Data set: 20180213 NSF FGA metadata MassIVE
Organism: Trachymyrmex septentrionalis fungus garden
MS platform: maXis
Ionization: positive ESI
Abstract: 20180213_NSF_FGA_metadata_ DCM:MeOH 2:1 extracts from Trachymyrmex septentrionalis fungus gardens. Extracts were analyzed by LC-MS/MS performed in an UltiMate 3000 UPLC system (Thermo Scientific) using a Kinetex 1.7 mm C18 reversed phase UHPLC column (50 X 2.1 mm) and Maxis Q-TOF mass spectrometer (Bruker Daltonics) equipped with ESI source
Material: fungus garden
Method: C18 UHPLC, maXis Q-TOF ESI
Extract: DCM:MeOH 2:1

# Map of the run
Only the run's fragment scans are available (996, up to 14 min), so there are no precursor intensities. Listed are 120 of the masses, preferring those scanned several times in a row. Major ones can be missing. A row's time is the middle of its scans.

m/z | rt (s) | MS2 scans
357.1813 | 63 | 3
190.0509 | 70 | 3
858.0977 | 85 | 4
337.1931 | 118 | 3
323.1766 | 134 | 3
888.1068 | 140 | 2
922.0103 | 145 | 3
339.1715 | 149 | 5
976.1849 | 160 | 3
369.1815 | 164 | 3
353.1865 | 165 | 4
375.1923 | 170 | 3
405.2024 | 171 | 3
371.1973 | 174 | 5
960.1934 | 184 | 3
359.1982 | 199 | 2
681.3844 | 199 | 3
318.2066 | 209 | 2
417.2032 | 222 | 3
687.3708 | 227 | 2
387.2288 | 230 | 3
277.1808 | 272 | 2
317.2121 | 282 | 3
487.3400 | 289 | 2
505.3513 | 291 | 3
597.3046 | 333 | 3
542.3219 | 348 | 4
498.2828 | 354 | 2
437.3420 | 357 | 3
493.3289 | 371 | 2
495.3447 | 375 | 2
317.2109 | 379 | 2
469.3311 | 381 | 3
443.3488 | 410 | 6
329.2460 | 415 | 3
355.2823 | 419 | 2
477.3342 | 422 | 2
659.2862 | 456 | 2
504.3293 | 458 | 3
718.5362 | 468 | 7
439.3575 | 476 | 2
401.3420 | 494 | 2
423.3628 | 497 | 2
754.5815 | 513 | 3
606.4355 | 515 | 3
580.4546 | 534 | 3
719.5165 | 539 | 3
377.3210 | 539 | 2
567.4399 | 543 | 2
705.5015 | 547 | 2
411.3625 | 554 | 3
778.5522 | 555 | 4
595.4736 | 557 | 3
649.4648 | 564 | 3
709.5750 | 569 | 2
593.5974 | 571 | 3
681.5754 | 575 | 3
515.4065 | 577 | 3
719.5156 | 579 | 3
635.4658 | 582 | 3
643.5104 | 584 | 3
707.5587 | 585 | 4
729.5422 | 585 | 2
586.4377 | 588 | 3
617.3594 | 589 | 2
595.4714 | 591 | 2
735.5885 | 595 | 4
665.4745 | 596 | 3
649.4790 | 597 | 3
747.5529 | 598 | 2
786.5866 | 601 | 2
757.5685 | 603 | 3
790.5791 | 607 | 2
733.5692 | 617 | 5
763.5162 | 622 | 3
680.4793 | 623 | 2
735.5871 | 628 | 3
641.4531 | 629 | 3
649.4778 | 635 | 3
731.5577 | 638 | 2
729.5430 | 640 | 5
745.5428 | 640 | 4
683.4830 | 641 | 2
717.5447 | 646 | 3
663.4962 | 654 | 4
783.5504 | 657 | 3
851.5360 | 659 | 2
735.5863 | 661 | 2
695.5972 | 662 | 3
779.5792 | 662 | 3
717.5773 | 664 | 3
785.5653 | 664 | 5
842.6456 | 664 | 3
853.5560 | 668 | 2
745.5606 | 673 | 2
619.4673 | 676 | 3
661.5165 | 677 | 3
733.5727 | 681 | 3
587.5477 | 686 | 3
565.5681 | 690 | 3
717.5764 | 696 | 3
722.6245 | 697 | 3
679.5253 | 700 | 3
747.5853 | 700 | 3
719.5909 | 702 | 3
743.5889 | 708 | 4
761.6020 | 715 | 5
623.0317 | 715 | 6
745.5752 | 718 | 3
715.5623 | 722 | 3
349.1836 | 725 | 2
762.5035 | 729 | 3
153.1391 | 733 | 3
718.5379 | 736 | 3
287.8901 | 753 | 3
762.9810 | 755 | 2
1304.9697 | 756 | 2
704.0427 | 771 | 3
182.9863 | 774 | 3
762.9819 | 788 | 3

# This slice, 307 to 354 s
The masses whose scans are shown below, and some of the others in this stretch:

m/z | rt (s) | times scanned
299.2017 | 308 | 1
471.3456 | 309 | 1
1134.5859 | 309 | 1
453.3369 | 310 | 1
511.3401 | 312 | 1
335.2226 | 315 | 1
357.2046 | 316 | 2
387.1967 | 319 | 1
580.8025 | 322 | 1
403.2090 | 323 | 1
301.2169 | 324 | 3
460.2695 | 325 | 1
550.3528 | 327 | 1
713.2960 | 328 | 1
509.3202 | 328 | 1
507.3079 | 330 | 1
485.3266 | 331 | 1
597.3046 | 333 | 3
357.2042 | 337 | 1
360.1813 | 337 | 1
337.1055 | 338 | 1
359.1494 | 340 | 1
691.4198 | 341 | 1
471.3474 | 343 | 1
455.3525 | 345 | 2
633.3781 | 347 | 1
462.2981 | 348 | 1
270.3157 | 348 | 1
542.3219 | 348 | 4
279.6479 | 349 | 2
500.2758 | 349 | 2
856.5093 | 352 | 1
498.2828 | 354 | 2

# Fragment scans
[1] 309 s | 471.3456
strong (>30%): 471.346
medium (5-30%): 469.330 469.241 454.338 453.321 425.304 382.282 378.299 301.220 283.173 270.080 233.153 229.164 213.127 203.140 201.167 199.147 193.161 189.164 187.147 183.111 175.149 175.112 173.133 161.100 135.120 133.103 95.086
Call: The ion is C30H47O4+.

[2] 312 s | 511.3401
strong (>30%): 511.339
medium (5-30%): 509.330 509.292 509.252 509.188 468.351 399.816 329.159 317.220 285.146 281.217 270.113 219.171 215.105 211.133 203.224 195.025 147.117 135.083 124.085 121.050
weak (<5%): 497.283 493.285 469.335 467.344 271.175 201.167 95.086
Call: Tentative composition C30H48NaO5+.

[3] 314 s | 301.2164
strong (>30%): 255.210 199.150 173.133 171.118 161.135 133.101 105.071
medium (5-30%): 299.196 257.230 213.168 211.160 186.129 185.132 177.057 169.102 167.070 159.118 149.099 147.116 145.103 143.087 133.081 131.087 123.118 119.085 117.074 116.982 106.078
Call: The ion is C20H29O2+. Likely class: Prenol lipids.
Assigned peaks:
105.071 C8H9+
119.085 C9H11+
123.118 C9H15+
133.101 C10H13+
147.116 C11H15+
159.118 C12H15+
169.102 C13H13+
171.118 C13H15+
173.133 C13H17+
185.132 C14H17+
255.210 C19H27+

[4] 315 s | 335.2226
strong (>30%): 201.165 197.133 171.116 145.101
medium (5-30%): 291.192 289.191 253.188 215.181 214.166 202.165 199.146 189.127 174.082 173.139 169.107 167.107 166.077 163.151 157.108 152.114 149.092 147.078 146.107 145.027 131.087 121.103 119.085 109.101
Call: Likely formula C20H30O4 ([M+H]+, ion C20H31O4+).
Assigned peaks:
109.101 C8H13+
119.085 C9H11+
145.101 C11H13+
167.107 C10H15O2+
171.116 C13H15+
189.127 C13H17O+
199.146 C15H19+
201.165 C15H21+
215.181 C16H23+

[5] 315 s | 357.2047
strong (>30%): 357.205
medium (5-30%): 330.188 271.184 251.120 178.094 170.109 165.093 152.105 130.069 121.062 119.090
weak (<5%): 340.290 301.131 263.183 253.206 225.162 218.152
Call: Appears at about the same time as scan 4, and the two masses fit one molecule, C20H30O4, as [M+H]+ there and [M+Na]+ here. That would make the ion C20H30NaO4+.

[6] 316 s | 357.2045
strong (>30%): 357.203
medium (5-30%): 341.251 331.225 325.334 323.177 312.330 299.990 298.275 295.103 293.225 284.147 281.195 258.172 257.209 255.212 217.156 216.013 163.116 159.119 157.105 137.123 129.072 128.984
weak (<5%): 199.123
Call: Appears at about the same time as scan 4, and together they fit one molecule, C20H30O4, as [M+H]+ there and [M+Na]+ here. That would make the ion C20H30NaO4+.

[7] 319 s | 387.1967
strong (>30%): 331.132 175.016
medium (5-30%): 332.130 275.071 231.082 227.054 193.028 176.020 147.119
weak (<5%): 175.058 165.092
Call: Tentative composition C19H32O6P+.
Candidates for C19H31O6P [M+H]+, with the chance of each:
CC(C)(C)c1ccc(OP2(=O)OCC(CO)(CO)CO2)c(C(C)(C)C)c1 (in silico), p=0.18
not listed, p=0.82
Assigned peaks:
165.092 C10H13O2+
331.132 C15H24O6P+

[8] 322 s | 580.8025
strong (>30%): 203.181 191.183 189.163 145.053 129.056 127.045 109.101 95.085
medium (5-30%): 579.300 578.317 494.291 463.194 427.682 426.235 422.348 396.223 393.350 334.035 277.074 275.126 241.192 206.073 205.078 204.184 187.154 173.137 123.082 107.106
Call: Small ions: 109.101 C8H13+, 95.085 C7H11+. No confident formula. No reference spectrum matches.

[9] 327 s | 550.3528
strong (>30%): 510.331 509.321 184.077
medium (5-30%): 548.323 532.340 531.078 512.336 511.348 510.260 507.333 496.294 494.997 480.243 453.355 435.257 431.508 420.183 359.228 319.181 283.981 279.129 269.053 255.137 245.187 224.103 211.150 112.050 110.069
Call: Tentative composition C27H53NO8P+. A better scan would help confirm this.
Assigned peaks:
184.077 C12H10NO+
224.103 C8H19NO4P+
453.355 C27H49O5+
509.321 C25H50O8P+
512.336 C24H51NO8P+
532.340 C27H51NO7P+

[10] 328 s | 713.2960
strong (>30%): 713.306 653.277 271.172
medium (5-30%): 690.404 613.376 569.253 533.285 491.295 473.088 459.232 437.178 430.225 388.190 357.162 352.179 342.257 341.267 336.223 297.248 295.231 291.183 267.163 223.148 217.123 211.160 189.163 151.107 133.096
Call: Neutral losses: C2H4O2 to 653.277. Small ions: 151.107 C5H15N2O3+. No confident formula. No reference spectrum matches.

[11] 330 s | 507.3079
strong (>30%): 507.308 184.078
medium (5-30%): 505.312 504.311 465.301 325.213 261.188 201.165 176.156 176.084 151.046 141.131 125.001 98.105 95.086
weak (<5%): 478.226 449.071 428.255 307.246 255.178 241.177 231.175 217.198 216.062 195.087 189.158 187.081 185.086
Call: Tentative composition C30H44NaO5+. This ion alone may not settle the call.

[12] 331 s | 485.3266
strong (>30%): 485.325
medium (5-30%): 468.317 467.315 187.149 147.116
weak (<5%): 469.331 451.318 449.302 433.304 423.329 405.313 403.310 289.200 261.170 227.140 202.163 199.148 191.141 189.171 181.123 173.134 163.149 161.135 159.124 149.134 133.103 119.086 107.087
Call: The ion is C30H45O5+.
Assigned peaks:
119.086 C9H11+
147.116 C11H15+
163.149 C12H19+
187.149 C14H19+
191.141 C13H19O+
199.148 C15H19+
261.170 C13H25O5+
289.200 C15H29O5+
405.313 C29H41O+
449.302 C30H41O3+
467.315 C30H43O4+
485.325 precursor

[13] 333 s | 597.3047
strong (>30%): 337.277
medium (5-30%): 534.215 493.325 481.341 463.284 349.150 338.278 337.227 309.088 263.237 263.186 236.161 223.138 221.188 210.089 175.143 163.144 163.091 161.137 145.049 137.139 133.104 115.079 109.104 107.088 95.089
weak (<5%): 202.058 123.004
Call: Tentative composition C27H50O12P+.

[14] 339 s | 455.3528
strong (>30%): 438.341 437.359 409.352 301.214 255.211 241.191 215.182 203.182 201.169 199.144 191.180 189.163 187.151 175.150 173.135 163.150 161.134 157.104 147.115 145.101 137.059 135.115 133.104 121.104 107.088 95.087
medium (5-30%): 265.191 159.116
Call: The ion is C30H47O3+. Much of the strong signal is not assigned to this ion.

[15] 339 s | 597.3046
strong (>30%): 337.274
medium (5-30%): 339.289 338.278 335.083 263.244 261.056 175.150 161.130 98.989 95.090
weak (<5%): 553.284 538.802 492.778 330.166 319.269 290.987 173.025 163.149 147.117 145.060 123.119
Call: Tentatively the lipid LPI 18:2 (C27H49O12P, [M+H]+).
Assigned peaks:
147.117 C11H15+
261.056 C17H9O3+
337.274 C21H37O3+
339.289 C21H39O3+

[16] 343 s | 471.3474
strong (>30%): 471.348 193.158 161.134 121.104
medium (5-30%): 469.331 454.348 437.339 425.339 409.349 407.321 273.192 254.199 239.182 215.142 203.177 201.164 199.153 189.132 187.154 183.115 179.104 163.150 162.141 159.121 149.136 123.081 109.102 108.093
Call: The ion is C30H47O4+.

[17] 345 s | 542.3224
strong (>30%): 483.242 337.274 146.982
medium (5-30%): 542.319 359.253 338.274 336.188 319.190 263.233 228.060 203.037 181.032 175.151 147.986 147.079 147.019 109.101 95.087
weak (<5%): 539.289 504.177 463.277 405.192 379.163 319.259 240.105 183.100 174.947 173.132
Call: Tentatively the lipid LPC 18:2 (C26H50NO7P, [M+Na]+).
Assigned peaks:
109.101 C8H13+
146.982 C2H5NaO4P+
147.019 C3H9NaO3P+
147.079 C10H11O+
173.132 C13H17+
263.233 C16H32NaO+
319.259 C19H36NaO2+
336.188 C13H32NNaO5P+
337.274 C21H37O3+
359.253 C21H36NaO3+
542.319 precursor

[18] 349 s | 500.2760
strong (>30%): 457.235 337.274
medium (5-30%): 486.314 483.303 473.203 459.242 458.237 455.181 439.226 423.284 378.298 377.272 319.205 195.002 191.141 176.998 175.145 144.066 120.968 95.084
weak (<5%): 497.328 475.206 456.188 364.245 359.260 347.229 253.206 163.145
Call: Likely formula C23H44NO7P ([M+Na]+, ion C23H44NNaO7P+). Likely class: Glycerophospholipids.
Assigned peaks:
120.968 C2H2O4P+
144.066 C6H10NO3+
195.002 C3H9NaO6P+
337.274 C21H37O3+
378.298 C21H41NNaO3+
423.284 C21H44O6P+
457.235 C21H39NaO7P+

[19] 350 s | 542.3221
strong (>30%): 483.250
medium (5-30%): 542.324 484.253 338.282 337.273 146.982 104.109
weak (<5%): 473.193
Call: Likely formula C26H50NO7P ([M+Na]+, ion C26H50NNaO7P+). Likely class: Glycerophospholipids.
Assigned peaks:
146.982 C2H5NaO4P+
483.250 C23H41NaO7P+
542.324 precursor

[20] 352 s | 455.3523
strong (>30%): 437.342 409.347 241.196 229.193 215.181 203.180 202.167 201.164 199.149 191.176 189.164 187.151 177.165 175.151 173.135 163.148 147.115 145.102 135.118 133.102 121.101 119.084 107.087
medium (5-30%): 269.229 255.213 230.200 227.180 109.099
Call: The ion is C30H47O3+.
Assigned peaks:
119.084 C9H11+
121.101 C9H13+
133.102 C10H13+
135.118 C10H15+
145.102 C11H13+
163.148 C12H19+
189.164 C14H21+
199.149 C15H19+
201.164 C15H21+
203.180 C15H23+
215.181 C16H23+
227.180 C17H23+
229.193 C17H25+
241.196 C18H25+
409.347 C29H45O+
437.342 C30H45O2+

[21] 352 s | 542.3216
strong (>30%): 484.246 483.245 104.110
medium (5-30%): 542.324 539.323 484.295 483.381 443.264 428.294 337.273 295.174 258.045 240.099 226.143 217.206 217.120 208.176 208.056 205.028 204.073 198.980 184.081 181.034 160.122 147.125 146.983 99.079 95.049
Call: Tentative composition C28H49NO7P+. Much of the strong signal is not assigned to this ion.

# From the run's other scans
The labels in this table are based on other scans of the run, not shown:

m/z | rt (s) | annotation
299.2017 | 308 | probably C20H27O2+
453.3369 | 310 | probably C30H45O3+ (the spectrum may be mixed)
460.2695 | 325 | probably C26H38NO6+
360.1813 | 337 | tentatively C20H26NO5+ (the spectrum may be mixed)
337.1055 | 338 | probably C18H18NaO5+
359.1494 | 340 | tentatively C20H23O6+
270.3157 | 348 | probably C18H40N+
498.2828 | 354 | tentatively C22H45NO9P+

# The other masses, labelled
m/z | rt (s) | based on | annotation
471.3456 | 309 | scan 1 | probably C30H47O4+
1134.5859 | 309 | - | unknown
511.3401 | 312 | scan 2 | tentatively C30H48NaO5+
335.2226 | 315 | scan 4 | probably C20H30O4 [M+H]+
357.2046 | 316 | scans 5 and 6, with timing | probably [M+Na]+ of the molecule that gives 335.2226 (C20H30O4)
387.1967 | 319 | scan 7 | tentatively C19H32O6P+
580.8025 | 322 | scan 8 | unknown
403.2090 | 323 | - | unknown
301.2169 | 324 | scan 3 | C20H29O2+
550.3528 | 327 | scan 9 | tentatively C27H53NO8P+
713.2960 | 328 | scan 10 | unknown
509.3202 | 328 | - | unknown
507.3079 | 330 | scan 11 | tentatively C30H44NaO5+
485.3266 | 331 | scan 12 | C30H45O5+
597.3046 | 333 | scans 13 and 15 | tentatively LPI 18:2, C27H49O12P [M+H]+
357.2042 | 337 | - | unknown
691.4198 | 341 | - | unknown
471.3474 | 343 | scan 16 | probably C30H47O4+
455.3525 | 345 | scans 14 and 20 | probably C30H47O3+ (the spectrum may be mixed)
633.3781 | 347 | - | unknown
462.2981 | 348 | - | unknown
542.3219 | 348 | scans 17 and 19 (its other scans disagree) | tentatively LPC 18:2, C26H50NO7P [M+Na]+
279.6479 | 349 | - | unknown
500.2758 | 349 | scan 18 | probably C23H44NO7P [M+Na]+
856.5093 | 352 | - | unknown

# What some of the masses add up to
- At 315 s, 2 masses probably come from one molecule, C20H30O4: 335.2226 [M+H]+ and 357.2046 [M+Na]+.